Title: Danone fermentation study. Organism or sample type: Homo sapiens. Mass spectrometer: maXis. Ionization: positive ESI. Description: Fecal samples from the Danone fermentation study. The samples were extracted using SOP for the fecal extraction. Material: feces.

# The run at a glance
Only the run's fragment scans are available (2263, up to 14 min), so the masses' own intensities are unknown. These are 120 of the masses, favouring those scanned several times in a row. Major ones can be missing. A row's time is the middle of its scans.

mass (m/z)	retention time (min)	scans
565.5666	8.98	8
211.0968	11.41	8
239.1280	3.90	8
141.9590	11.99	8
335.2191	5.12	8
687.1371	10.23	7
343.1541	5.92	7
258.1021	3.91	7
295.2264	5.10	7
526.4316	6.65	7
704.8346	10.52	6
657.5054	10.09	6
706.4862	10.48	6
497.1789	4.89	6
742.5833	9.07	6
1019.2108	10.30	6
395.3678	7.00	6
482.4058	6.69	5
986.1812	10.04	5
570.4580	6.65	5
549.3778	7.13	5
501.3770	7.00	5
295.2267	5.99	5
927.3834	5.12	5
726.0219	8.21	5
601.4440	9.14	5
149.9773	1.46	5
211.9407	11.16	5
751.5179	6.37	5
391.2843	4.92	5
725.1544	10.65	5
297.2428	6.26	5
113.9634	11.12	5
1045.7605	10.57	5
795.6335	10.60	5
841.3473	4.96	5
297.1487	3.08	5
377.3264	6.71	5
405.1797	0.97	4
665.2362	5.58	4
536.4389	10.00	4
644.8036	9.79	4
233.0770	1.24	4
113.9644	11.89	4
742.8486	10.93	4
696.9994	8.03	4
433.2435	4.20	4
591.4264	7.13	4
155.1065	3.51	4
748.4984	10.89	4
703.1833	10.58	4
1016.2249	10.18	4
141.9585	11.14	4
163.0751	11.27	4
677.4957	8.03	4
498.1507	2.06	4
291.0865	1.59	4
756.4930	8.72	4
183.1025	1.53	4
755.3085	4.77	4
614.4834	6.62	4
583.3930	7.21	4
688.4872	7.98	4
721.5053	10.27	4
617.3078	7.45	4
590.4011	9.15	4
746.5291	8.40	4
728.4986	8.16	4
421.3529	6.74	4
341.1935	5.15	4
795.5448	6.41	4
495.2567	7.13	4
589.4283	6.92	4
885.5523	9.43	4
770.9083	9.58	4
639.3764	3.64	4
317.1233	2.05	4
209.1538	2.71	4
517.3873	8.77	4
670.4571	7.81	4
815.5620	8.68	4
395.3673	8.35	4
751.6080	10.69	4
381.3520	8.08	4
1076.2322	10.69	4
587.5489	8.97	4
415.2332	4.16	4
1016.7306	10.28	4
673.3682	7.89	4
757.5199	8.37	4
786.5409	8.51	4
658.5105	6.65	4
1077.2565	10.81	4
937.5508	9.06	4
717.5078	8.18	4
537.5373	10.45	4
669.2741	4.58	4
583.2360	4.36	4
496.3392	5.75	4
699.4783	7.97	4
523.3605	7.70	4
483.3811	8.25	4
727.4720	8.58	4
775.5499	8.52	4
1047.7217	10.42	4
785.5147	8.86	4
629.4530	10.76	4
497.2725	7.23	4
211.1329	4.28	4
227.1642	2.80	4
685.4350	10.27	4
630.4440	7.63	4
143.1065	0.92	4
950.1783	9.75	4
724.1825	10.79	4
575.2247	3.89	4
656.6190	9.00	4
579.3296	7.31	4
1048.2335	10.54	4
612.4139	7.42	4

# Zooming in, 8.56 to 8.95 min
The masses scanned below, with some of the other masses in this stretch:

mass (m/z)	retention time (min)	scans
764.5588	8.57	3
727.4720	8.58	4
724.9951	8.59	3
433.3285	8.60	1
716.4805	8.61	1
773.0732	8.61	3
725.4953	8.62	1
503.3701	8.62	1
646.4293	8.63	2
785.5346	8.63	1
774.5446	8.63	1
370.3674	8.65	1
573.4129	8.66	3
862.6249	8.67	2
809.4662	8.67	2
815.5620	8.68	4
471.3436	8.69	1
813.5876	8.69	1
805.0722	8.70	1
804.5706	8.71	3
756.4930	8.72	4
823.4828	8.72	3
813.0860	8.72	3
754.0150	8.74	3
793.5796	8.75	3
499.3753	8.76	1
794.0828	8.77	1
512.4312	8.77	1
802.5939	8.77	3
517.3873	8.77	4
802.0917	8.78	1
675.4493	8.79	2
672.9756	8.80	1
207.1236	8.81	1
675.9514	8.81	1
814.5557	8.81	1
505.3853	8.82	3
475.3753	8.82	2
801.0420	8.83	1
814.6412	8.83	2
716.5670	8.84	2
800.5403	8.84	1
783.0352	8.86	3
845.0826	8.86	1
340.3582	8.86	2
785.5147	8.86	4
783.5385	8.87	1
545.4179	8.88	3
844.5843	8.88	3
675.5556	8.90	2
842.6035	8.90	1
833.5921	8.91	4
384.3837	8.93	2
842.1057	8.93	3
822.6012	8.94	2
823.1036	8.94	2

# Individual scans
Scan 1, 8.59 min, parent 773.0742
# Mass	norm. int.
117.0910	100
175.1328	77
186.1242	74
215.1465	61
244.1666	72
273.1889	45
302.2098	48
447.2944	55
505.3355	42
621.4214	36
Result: By mass alone: 117.0910 C6H13O2+.

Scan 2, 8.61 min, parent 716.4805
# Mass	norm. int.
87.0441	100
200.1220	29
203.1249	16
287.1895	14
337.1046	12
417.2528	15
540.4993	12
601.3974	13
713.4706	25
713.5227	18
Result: By mass alone: 87.0441 C4H7O2+.

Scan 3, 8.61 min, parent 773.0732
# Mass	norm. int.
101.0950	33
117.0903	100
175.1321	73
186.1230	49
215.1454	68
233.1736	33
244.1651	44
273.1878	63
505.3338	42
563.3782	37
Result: No annotation.

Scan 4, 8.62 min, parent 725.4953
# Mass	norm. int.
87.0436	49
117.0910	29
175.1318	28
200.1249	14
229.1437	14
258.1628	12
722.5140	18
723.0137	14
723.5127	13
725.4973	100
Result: By mass alone: 117.0910 C6H13O2+, 87.0436 C4H7O2+.

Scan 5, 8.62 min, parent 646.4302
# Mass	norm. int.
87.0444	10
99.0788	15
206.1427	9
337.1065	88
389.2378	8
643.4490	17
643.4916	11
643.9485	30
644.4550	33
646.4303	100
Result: By mass alone: 87.0444 C4H7O2+.

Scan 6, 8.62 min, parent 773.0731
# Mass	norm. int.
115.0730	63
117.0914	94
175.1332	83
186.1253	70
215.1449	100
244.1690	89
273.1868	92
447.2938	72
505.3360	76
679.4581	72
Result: By mass alone: 117.0914 C6H13O2+.

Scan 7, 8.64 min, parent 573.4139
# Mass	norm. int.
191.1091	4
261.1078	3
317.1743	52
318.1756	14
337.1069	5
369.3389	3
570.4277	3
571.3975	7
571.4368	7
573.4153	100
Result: Tentative composition C35H57O6+.
Peak formulas, by exact mass:
m/z 573.4153 precursor
m/z 317.1743 C19H25O4+

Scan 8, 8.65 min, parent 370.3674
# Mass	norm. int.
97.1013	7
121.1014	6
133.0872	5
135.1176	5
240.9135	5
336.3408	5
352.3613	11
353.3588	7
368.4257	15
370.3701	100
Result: By mass alone: 121.1014 C9H13+, 97.1013 C7H13+.

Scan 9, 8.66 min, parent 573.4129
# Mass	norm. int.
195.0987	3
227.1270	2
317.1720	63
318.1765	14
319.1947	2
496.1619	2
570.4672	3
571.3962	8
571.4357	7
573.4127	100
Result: C33H58NaO6+; most likely C33H58O6 as [M+Na]+. No structure assigned.
Peak formulas, by exact mass:
m/z 573.4127 precursor
m/z 317.1720 C17H26NaO4+
m/z 195.0987 C9H16NaO3+

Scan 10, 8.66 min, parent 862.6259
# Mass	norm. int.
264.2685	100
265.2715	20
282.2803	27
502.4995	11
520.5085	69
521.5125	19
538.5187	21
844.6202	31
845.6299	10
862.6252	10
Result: A weak lead: Hex2Cer 34:1;O2, C46H87NO13, [M+H]+.
Peak formulas, by exact mass:
m/z 862.6252 precursor
m/z 538.5187 C34H68NO3+
m/z 520.5085 C34H66NO2+
m/z 502.4995 C34H64NO+
m/z 282.2803 C18H36NO+
m/z 264.2685 C18H34N+

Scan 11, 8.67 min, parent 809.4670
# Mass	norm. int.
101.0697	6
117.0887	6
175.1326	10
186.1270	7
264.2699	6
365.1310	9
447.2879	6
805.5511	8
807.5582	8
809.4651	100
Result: Tentative composition C43H69O14+. This scan alone may not settle the call.

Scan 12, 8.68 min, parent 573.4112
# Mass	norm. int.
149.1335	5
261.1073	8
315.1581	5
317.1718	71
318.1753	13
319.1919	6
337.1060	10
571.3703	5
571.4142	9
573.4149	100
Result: Tentative composition C33H58NaO6+. This scan alone may not settle the call.
Peak formulas, by exact mass:
m/z 573.4149 precursor
m/z 317.1718 C17H26NaO4+

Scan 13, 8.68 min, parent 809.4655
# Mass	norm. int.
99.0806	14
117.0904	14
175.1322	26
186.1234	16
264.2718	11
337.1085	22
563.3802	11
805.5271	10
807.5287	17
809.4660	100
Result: Tentative composition C43H69O14+. This scan alone may not settle the call.

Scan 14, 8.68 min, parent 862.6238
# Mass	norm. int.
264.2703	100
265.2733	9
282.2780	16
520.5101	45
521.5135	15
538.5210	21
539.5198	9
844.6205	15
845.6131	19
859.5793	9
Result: Composition C46H88NO13+; not identified further.

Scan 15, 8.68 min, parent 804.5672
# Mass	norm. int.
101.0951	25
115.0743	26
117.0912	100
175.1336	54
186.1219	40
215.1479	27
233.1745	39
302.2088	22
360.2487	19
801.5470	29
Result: By mass alone: 117.0912 C6H13O2+.

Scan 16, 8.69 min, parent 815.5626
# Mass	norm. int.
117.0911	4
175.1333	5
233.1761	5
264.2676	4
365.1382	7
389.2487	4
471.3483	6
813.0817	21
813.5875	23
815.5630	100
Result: Tentative composition C42H82NNaO10P+. The selected precursor is its M+1 isotope peak.

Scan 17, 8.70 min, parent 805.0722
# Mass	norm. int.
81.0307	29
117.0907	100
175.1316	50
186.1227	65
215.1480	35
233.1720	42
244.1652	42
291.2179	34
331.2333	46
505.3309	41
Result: Unknown.

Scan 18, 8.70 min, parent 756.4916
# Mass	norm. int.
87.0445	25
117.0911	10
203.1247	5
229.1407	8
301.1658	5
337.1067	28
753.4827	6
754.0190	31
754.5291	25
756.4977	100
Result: By mass alone: 117.0911 C6H13O2+, 87.0445 C4H7O2+.

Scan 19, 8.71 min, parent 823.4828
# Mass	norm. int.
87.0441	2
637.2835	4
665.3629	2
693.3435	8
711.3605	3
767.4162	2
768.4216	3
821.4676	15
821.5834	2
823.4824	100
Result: Composition C42H72NaO14+; not identified further. This scan alone may not settle the call.

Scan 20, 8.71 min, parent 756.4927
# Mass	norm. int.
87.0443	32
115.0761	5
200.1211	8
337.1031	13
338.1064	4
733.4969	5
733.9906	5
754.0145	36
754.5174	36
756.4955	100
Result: By mass alone: 115.0761 C6H11O2+, 87.0443 C4H7O2+.

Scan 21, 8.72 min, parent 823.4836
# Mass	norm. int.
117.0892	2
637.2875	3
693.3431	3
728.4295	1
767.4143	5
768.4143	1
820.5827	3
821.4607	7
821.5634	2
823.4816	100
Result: Composition C42H72NaO14+; not identified further. This scan alone may not settle the call.

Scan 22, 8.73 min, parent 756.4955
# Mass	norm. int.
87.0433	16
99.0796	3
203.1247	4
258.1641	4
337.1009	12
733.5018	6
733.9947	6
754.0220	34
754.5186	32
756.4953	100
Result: By mass alone: 87.0433 C4H7O2+.

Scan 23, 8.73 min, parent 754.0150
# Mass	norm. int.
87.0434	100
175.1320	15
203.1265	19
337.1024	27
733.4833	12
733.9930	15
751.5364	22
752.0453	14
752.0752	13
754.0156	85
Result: By mass alone: 87.0434 C4H7O2+.

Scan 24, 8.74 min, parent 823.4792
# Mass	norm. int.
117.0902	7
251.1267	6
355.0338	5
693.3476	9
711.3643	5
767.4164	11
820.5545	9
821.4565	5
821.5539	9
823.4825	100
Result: Composition C42H72NaO14+; not identified further. This scan alone may not settle the call.

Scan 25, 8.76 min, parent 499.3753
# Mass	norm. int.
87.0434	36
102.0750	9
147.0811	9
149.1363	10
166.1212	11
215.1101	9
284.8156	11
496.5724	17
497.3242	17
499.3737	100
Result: Tentative composition C30H52NaO4+. This scan alone may not settle the call.

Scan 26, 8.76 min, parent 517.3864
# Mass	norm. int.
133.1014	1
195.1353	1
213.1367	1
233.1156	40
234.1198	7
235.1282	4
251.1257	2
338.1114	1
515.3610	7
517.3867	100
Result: Tentative composition C30H54NaO5+. This ion alone may not settle the call.
Peak formulas, by exact mass:
m/z 517.3867 precursor
m/z 251.1257 C12H20NaO4+

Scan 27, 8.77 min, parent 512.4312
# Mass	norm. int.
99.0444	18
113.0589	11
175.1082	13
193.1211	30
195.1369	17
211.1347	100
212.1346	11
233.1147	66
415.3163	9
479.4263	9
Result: Tentative composition C30H58NO5+. This ion alone may not settle the call.
Peak formulas, by exact mass:
m/z 211.1347 C15H17N+•
m/z 195.1369 C12H19O2+
m/z 193.1211 C12H17O2+
m/z 113.0589 C6H9O2+
m/z 99.0444 C5H7O2+

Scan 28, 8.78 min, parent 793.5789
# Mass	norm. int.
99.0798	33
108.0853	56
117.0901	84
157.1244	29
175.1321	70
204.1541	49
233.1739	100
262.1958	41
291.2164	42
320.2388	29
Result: No annotation.

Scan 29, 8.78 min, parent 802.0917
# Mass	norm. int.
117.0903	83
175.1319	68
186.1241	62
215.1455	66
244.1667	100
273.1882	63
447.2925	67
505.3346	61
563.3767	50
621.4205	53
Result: Not annotated.

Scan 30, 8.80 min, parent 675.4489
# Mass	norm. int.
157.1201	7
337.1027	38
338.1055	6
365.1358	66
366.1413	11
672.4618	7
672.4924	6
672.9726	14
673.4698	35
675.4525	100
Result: Unknown.

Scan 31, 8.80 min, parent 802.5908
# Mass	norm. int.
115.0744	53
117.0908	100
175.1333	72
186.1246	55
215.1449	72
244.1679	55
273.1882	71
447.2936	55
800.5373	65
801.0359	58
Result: Not annotated.

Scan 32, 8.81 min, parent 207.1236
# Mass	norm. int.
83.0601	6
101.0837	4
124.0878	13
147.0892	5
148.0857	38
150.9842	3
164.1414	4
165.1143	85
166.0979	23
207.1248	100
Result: C10H15N4O+; most likely C10H14N4O as [M+H]+. No structure assigned.

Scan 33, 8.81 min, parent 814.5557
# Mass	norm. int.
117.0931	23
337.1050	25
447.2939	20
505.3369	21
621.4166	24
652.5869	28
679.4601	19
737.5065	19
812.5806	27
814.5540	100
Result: Tentative composition C42H82NNaO10P+. This scan alone may not settle the call.

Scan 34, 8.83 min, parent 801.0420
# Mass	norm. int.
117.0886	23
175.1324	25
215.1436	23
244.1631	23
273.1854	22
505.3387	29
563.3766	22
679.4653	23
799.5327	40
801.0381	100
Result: Unknown.

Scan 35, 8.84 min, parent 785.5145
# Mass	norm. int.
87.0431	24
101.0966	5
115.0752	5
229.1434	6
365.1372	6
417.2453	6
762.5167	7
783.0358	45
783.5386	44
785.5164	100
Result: By mass alone: 101.0966 C6H13O+, 87.0431 C4H7O2+.

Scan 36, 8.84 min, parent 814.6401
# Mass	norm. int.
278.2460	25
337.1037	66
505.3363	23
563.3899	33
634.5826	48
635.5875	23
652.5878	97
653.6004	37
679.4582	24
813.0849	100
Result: Tentative composition C46H88NO10+. This scan alone may not settle the call.

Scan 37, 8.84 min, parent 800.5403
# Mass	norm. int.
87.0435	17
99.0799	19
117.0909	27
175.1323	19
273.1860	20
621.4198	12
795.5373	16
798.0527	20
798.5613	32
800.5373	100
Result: Tentative composition C43H79NO10P+. This scan alone may not settle the call.

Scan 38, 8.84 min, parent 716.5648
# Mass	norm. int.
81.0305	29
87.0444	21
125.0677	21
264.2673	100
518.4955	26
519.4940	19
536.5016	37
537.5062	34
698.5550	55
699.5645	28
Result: C40H78NO9+; most likely C40H77NO9 as [M+H]+. No structure assigned. Class: Sphingolipids.
Peak formulas, by exact mass:
m/z 698.5550 C40H76NO8+ (loss of H2O)
m/z 536.5016 C34H66NO3+ (loss of C6H12O6)
m/z 519.4940 C38H63+
m/z 264.2673 C18H34N+
m/z 87.0444 C4H7O2+

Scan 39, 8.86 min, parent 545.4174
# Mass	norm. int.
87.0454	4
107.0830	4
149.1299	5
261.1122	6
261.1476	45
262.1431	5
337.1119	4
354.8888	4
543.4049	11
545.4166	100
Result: Tentative composition C34H57O5+. This scan alone may not settle the call.
Peak formulas, by exact mass:
m/z 545.4166 precursor
m/z 261.1476 C16H21O3+
m/z 261.1122 C15H17O4+

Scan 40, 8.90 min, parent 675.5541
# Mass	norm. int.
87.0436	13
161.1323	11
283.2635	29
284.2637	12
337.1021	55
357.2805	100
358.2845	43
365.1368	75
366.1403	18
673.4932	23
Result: Tentative composition C42H75O6+.

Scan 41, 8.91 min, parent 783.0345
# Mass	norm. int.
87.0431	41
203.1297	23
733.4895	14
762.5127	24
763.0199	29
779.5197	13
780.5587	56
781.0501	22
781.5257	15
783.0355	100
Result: By mass alone: 87.0431 C4H7O2+.

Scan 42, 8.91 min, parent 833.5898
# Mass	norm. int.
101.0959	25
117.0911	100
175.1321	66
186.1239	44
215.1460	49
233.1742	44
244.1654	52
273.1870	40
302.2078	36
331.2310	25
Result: By mass alone: 117.0911 C6H13O2+.

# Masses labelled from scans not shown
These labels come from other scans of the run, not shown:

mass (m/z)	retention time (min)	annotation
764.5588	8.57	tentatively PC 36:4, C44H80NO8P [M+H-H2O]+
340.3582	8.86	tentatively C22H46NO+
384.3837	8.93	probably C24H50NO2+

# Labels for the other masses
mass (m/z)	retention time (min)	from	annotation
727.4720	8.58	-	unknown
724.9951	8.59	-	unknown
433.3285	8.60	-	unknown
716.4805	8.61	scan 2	unknown
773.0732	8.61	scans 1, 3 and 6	unknown
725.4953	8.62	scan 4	unknown
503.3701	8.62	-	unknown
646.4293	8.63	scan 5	unknown
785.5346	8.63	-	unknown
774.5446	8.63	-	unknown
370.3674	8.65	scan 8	unknown
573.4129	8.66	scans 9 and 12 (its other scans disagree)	probably C33H58O6 [M+Na]+
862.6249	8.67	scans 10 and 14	tentatively Hex2Cer 34:1;O2, C46H87NO13 [M+H]+
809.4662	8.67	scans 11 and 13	tentatively C43H69O14+
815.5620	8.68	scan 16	perhaps an isotope peak of C42H82NNaO10P+
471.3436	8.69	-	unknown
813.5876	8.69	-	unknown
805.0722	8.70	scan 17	unknown
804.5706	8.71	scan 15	unknown
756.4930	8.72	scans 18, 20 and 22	unknown
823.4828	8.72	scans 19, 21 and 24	probably C42H72NaO14+
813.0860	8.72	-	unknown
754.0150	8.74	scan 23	unknown
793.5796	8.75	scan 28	unknown
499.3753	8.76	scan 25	tentatively C30H52NaO4+
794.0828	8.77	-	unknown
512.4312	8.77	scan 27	tentatively C30H58NO5+
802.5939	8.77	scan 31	unknown
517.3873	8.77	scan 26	tentatively C30H54NaO5+
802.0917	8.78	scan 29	unknown
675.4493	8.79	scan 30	unknown
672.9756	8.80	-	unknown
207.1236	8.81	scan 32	probably C10H14N4O [M+H]+
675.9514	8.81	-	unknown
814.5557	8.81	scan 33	tentatively C42H82NNaO10P+
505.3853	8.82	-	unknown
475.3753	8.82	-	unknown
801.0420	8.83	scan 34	unknown
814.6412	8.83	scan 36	tentatively C46H88NO10+
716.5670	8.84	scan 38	probably C40H77NO9 [M+H]+
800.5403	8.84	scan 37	tentatively C43H79NO10P+
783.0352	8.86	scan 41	unknown
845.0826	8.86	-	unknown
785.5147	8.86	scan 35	unknown
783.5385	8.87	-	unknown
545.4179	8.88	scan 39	tentatively C34H57O5+
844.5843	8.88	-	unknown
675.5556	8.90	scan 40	tentatively C42H75O6+
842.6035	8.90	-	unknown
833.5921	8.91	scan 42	unknown
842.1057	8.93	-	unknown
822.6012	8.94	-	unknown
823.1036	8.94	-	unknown